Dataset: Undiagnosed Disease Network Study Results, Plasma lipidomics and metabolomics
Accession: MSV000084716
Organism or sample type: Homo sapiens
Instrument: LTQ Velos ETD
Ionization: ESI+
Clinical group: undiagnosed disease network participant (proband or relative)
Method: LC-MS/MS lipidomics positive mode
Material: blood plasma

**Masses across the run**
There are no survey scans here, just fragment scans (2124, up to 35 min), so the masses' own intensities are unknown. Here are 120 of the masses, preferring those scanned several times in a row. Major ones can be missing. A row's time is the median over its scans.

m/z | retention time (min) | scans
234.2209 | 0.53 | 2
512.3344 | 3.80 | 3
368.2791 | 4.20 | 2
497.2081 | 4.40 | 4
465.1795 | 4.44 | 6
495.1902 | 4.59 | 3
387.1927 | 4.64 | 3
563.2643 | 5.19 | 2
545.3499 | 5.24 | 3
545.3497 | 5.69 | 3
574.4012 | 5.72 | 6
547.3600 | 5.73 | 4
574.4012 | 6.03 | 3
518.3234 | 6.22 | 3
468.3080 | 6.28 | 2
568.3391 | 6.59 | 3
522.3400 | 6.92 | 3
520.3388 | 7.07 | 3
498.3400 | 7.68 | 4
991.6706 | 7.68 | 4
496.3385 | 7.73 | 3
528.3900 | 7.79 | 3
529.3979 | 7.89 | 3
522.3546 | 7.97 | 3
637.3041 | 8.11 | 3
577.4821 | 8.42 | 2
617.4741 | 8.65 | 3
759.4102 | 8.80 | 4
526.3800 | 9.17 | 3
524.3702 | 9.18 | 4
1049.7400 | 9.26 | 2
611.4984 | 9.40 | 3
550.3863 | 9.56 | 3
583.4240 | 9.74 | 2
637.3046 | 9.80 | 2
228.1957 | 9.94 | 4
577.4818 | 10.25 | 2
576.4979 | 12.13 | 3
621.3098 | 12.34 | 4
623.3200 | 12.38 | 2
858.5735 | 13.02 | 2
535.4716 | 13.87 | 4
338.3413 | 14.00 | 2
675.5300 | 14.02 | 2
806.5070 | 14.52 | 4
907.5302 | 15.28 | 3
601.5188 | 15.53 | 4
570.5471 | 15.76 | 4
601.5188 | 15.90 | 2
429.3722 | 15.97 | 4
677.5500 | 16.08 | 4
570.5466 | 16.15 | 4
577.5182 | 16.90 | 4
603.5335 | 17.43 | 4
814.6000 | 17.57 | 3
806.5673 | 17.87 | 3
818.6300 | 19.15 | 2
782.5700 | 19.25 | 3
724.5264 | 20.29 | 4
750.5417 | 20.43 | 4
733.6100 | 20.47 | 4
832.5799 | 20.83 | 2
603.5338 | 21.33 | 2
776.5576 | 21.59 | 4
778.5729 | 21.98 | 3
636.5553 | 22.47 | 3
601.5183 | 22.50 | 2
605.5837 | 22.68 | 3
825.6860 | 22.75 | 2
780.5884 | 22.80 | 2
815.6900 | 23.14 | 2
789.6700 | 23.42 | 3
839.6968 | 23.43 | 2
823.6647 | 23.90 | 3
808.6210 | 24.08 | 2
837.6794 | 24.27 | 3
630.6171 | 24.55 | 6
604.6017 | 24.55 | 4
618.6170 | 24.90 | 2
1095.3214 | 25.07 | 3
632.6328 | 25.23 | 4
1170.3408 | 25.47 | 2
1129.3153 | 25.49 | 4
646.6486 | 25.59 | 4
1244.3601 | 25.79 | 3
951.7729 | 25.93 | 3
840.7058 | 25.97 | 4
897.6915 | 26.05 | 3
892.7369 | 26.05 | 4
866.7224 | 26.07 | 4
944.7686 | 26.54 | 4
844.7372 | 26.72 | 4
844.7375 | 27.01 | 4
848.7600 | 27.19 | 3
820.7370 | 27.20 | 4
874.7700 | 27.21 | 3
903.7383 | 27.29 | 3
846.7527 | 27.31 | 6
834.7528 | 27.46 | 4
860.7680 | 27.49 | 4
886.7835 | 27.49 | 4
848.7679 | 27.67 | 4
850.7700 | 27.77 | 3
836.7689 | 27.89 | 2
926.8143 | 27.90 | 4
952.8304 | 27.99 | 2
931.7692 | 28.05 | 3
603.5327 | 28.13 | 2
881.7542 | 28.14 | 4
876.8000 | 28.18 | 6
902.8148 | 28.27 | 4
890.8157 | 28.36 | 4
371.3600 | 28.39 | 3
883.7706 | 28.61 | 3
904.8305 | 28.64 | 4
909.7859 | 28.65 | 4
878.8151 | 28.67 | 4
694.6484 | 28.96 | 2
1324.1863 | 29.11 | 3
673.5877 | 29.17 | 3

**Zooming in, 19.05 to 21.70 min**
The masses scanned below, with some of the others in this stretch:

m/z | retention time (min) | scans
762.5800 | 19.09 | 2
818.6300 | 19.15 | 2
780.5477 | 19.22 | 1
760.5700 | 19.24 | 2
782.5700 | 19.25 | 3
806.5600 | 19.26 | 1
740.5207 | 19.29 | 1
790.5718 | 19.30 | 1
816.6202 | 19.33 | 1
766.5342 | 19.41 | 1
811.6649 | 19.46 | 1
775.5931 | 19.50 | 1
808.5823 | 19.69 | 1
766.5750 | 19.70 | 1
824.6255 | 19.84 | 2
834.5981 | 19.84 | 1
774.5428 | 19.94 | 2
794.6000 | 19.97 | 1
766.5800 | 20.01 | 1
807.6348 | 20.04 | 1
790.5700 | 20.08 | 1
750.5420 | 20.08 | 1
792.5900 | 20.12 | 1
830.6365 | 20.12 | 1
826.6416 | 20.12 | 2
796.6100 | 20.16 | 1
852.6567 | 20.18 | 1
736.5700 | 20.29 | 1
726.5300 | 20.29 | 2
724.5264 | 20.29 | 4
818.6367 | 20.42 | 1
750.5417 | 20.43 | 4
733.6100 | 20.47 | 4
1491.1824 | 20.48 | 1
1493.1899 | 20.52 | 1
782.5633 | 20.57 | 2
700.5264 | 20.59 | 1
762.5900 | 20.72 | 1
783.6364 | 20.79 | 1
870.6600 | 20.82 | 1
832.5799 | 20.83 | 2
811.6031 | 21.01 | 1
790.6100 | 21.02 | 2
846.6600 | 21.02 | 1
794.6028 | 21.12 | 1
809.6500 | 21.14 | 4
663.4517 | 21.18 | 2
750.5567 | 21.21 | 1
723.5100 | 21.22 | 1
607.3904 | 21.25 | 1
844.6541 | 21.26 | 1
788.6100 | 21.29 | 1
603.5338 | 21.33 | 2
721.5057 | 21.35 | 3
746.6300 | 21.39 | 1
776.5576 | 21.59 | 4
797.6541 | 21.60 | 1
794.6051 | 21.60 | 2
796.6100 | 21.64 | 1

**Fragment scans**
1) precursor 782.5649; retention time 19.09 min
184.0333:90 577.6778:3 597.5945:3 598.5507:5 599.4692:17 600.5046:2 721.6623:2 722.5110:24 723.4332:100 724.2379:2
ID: Best ion formula, uncertain: C42H82NNaO8P+.
Fragment ions:
- m/z 722.5110 C39H74NNaO7P+ (loss of C3H8O)
- m/z 598.5507 C38H73NNaO2+ (loss of C4H9O6P)

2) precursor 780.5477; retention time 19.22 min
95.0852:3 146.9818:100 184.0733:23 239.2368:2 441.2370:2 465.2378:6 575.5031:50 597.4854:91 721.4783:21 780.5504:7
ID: Likely formula C42H80NO8P ([M+Na]+, ion C42H80NNaO8P+). Class: Glycerophospholipids.
Fragment ions:
- m/z 780.5504 precursor
- m/z 721.4783 C39H71NaO8P+ (loss of C3H9N)
- m/z 465.2378 C23H39NaO6P+
- m/z 146.9818 C2H5NaO4P+

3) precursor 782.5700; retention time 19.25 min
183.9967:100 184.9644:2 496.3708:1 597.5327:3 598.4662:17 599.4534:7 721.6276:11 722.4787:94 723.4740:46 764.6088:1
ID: Best ion formula, uncertain: C44H81NO8P+. A better scan would help confirm this. Much of the strong signal is not assigned to this ion.

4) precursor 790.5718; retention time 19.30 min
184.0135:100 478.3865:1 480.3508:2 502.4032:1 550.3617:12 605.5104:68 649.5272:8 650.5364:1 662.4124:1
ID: Best ion formula, uncertain: C46H81NO7P+. A better scan would help confirm this.
Fragment ions:
- m/z 605.5104 C45H65+

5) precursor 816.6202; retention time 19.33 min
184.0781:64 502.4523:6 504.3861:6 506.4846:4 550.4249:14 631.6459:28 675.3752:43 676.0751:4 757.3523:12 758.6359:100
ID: Best ion formula, uncertain: C44H87N3O8P+. This ion alone may not settle the call.

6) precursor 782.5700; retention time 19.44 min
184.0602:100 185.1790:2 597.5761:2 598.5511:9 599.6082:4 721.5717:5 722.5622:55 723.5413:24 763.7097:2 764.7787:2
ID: Probably PC 36:4, C44H80NO8P, as [M+H]+.
Fragment ions:
- m/z 722.5622 C43H79O6P+•
- m/z 184.0602 C8H10NO4+

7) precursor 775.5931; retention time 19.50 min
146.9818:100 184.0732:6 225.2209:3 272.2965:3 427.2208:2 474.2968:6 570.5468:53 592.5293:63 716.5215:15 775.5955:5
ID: Best ion formula, uncertain: C42H84N2O8P+. A better scan would help confirm this.
Fragment ions:
- m/z 775.5955 precursor
- m/z 716.5215 C39H75NO8P+ (loss of C3H9N)
- m/z 592.5293 C37H70NO4+ (loss of C5H14NO4P)
- m/z 570.5468 C35H72NO4+
- m/z 474.2968 C24H45NO6P+
- m/z 184.0732 C5H15NO4P+

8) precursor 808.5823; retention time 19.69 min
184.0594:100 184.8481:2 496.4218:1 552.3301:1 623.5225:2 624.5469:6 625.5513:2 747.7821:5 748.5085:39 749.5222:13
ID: Best ion formula, uncertain: C46H83NO8P+. A better scan would help confirm this.
Fragment ions:
- m/z 624.5469 C38H75NO3P+ (loss of C8H8O5)
- m/z 184.0594 C8H10NO4+

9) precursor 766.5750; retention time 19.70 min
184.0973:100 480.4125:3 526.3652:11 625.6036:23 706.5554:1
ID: Best ion formula, uncertain: C44H81NO7P+. Class: Glycerophospholipids. A better scan would help confirm this.
Fragment ions:
- m/z 526.3652 C29H53NO5P+
- m/z 184.0973 C9H14NO3+

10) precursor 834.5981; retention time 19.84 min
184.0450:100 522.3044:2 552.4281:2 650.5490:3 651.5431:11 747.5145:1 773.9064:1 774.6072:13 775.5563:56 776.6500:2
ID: Best ion formula, uncertain: C48H85NO8P+. A better scan would help confirm this.

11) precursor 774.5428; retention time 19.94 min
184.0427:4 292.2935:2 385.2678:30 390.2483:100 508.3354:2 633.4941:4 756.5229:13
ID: Best ion formula, uncertain: C45H77NO7P+. A better scan would help confirm this.

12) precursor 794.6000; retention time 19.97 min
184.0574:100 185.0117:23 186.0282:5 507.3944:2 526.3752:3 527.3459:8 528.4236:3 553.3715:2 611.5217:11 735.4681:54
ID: Best ion formula, uncertain: C46H85NO7P+. A better scan would help confirm this.

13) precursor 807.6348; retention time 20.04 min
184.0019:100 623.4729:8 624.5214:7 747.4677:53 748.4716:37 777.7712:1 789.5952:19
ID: Best ion formula, uncertain: C47H88N2O6P+. A better scan would help confirm this.

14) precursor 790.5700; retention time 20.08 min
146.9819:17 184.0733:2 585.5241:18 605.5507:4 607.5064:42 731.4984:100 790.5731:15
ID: Likely formula C44H82NO7P ([M+Na]+, ion C44H82NNaO7P+). Class: Glycerophospholipids.
Fragment ions:
- m/z 790.5731 precursor
- m/z 731.4984 C41H73NaO7P+ (loss of C3H9N)
- m/z 585.5241 C39H69O3+
- m/z 146.9819 C2H5NaO4P+

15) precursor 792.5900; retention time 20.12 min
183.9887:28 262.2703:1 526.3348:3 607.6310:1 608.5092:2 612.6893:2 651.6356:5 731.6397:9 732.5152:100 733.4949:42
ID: Best ion formula, uncertain: C46H83NO7P+.

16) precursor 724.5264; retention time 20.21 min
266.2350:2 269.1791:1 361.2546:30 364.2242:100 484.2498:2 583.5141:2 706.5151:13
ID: Best ion formula, uncertain: C41H75NO7P+. Class: Glycerophospholipids. A better scan would help confirm this.
Fragment ions:
- m/z 706.5151 C41H73NO6P+ (loss of H2O)
- m/z 364.2242 C17H35NO5P+

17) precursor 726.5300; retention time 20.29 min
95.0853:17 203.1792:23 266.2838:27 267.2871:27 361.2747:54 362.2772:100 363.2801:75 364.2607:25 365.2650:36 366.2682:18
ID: Best ion formula, uncertain: C41H75NO7P+. What was isolated is the M+2 isotope of that ion.

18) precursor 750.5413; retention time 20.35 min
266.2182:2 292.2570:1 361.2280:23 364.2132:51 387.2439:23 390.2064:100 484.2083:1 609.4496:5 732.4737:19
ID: Tentatively the lipid PE 38:4 (C43H78NO8P, [M+H-H2O]+).
Fragment ions:
- m/z 390.2064 C25H28NO3+

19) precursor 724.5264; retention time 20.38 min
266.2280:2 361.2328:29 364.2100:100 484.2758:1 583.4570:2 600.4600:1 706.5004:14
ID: Best ion formula, uncertain: C41H75NO7P+. A better scan would help confirm this.

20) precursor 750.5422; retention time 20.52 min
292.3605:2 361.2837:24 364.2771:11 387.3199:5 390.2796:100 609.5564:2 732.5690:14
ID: Best ion formula, uncertain: C43H77NO7P+.
Fragment ions:
- m/z 390.2796 C27H36NO+

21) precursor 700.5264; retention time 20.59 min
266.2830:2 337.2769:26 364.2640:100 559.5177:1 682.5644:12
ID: Likely formula C39H74NO7P ([M+H]+, ion C39H75NO7P+). Class: Glycerophospholipids.
Fragment ions:
- m/z 364.2640 C25H34NO+
- m/z 337.2769 C24H35N+•

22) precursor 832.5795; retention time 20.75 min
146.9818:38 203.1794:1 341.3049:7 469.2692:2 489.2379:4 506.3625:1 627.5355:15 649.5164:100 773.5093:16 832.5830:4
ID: Tentatively the lipid PC 38:4 (C46H84NO8P, [M+Na]+).
Fragment ions:
- m/z 832.5830 precursor
- m/z 773.5093 C43H75NaO8P+ (loss of C3H9N)
- m/z 627.5355 C41H71O4+
- m/z 341.3049 C21H41O3+
- m/z 146.9818 C2H5NaO4P+

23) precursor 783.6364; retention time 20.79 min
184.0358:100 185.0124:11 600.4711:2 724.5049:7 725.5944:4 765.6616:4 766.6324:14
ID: Composition C45H88N2O6P+; not identified further. A better scan would help confirm this.

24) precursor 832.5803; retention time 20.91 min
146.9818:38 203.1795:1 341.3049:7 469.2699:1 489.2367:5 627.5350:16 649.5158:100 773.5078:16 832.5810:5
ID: Tentatively the lipid PC 38:4 (C46H84NO8P, [M+Na]+).
Fragment ions:
- m/z 832.5810 precursor
- m/z 773.5078 C43H75NaO8P+ (loss of C3H9N)
- m/z 627.5350 C41H71O4+
- m/z 489.2367 C25H39NaO6P+
- m/z 341.3049 C21H41O3+
- m/z 146.9818 C2H5NaO4P+

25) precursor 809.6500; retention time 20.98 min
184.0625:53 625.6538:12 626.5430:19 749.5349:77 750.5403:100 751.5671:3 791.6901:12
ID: Best ion formula, uncertain: C47H90N2O6P+. A better scan would help confirm this. Much of the strong signal is not assigned to this ion.

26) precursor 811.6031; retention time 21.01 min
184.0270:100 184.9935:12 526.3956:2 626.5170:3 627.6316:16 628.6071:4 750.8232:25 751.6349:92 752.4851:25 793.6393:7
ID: Best ion formula, uncertain: C46H85NO8P+. What was isolated is the M+1 isotope of that ion.

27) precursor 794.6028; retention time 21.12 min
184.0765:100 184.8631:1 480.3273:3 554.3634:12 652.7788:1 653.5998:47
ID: Likely formula C46H84NO7P ([M+H]+, ion C46H85NO7P+). Class: Glycerophospholipids. A better scan would help confirm this.
Fragment ions:
- m/z 653.5998 C41H82O3P+ (loss of C5H3NO4)
- m/z 184.0765 C12H10NO+

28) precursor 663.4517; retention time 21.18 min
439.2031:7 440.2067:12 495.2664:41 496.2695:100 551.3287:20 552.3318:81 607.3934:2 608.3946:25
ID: Likely Tris(2,4-di-tert-butylphenyl)phosphate, CC(C)(C)c1ccc(OP(=O)(Oc2ccc(C(C)(C)C)cc2C(C)(C)C)Oc2ccc(C(C)(C)C)cc2C(C)(C)C)c(C(C)(C)C)c1 (C42H63O4P, [M+H]+).

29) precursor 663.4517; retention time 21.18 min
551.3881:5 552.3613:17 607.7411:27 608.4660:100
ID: Composition C42H64O4P+; not identified further. A better scan would help confirm this. Much of the strong signal is not assigned to this ion.

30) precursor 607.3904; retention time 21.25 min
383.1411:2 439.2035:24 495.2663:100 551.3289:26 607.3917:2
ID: Likely formula C38H55O4P ([M+H]+, ion C38H56O4P+). Class: Organic phosphoric acids and derivatives.
Candidates for C38H55O4P [M+H]+, with the chance of each:
- 16% CC(C)(C)c1ccc(OP(=O)(Oc2ccc(C(C)(C)C)cc2C(C)(C)C)Oc2ccc(C(C)(C)C)cc2C(C)(C)C)cc1 (in silico)
- 4% (2-tert-butylphenyl) bis(2,4-ditert-butylphenyl) phosphate, CC(C)(C)c1ccc(OP(=O)(Oc2ccccc2C(C)(C)C)Oc2ccc(C(C)(C)C)cc2C(C)(C)C)c(C(C)(C)C)c1
- 80% not listed
Fragment ions:
- m/z 607.3917 precursor
- m/z 551.3289 C34H48O4P+ (loss of C4H8)
- m/z 495.2663 C30H40O4P+ (loss of C8H16)
- m/z 439.2035 C26H32O4P+ (loss of C12H24)

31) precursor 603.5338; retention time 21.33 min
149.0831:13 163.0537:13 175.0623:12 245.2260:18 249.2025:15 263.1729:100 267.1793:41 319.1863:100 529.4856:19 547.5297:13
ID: Best ion formula, uncertain: C39H71O4+. Much of the strong signal is not assigned to this ion.

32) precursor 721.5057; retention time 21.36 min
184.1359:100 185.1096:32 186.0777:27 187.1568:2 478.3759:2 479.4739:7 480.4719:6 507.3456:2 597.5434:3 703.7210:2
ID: Best ion formula, uncertain: C38H73O12+. A better scan would help confirm this. Much of the strong signal is not assigned to this ion.

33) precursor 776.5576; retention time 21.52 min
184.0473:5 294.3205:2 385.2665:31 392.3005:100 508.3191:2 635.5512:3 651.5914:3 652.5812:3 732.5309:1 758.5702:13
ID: Best ion formula, uncertain: C45H79NO7P+.

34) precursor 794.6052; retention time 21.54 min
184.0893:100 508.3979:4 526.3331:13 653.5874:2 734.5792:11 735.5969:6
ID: Likely formula C46H84NO7P ([M+H]+, ion C46H85NO7P+). A better scan would help confirm this.

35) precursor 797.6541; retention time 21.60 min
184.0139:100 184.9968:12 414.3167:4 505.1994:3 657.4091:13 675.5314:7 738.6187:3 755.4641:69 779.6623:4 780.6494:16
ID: Probably SM 41:3;O2, C46H89N2O6P, as [M+H]+. A better scan would help confirm this.
Fragment ions:
- m/z 780.6494 C46H89N2O5P+•

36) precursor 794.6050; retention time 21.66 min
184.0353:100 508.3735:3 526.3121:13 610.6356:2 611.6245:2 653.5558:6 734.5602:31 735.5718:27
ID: Best ion formula, uncertain: C46H85NO7P+. A better scan would help confirm this.

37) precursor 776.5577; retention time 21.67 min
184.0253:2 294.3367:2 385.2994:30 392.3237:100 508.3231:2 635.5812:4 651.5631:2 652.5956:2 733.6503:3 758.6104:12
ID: Best ion formula, uncertain: C45H79NO7P+. A better scan would help confirm this.

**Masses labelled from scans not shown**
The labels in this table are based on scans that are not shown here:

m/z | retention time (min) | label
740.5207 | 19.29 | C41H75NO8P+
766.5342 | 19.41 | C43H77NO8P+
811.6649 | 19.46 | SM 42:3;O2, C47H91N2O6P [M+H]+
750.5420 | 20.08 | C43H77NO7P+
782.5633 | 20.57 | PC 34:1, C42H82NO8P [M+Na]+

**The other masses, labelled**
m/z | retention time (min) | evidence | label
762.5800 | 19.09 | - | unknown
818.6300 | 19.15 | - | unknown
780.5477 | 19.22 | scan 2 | probably C42H80NO8P [M+Na]+
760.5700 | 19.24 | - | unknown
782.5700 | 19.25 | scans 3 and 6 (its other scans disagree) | likely PC 36:4, C44H80NO8P [M+H]+
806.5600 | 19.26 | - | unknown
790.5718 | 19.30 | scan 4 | tentatively C46H81NO7P+
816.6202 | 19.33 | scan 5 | tentatively C44H87N3O8P+
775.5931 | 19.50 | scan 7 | tentatively C42H84N2O8P+
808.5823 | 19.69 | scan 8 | tentatively C46H83NO8P+
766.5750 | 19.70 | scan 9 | tentatively C44H81NO7P+
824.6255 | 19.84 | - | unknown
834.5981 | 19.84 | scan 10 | tentatively C48H85NO8P+
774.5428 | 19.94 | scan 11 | tentatively C45H77NO7P+
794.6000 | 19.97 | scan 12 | tentatively C46H85NO7P+
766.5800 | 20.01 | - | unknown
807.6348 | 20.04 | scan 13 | tentatively C47H88N2O6P+
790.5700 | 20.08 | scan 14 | probably C44H82NO7P [M+Na]+
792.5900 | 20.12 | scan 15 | tentatively C46H83NO7P+
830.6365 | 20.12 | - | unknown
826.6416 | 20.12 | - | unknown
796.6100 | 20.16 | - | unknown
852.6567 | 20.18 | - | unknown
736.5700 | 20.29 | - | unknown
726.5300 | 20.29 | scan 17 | perhaps an isotope peak of C41H75NO7P+
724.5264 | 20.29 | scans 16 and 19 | tentatively C41H75NO7P+
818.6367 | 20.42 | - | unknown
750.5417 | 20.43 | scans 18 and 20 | tentatively PE 38:4, C43H78NO8P [M+H-H2O]+
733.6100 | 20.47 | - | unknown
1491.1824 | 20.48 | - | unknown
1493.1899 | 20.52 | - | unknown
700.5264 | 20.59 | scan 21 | probably C39H74NO7P [M+H]+
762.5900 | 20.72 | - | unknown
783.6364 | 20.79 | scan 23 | probably C45H88N2O6P+
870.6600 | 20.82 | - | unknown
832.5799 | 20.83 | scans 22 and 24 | tentatively PC 38:4, C46H84NO8P [M+Na]+
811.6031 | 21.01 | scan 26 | perhaps an isotope peak of C46H85NO8P+
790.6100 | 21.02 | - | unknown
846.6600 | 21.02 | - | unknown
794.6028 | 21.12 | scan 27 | probably C46H84NO7P [M+H]+
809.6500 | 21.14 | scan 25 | tentatively C47H90N2O6P+ (the spectrum may be mixed)
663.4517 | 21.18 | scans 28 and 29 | likely Tris(2,4-di-tert-butylphenyl)phosphate, C42H63O4P [M+H]+, usually a lab contaminant
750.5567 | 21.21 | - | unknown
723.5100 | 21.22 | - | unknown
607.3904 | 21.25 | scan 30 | probably C38H55O4P [M+H]+
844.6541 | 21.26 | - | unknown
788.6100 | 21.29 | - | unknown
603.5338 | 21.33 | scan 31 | tentatively C39H71O4+ (the spectrum may be mixed)
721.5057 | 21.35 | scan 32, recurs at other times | tentatively C38H73O12+ (the spectrum may be mixed) (perhaps background, or a peak's tail)
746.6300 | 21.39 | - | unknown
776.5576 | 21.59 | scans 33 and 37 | tentatively C45H79NO7P+
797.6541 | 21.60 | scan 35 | likely SM 41:3;O2, C46H89N2O6P [M+H]+
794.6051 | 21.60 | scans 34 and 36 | probably C46H84NO7P [M+H]+
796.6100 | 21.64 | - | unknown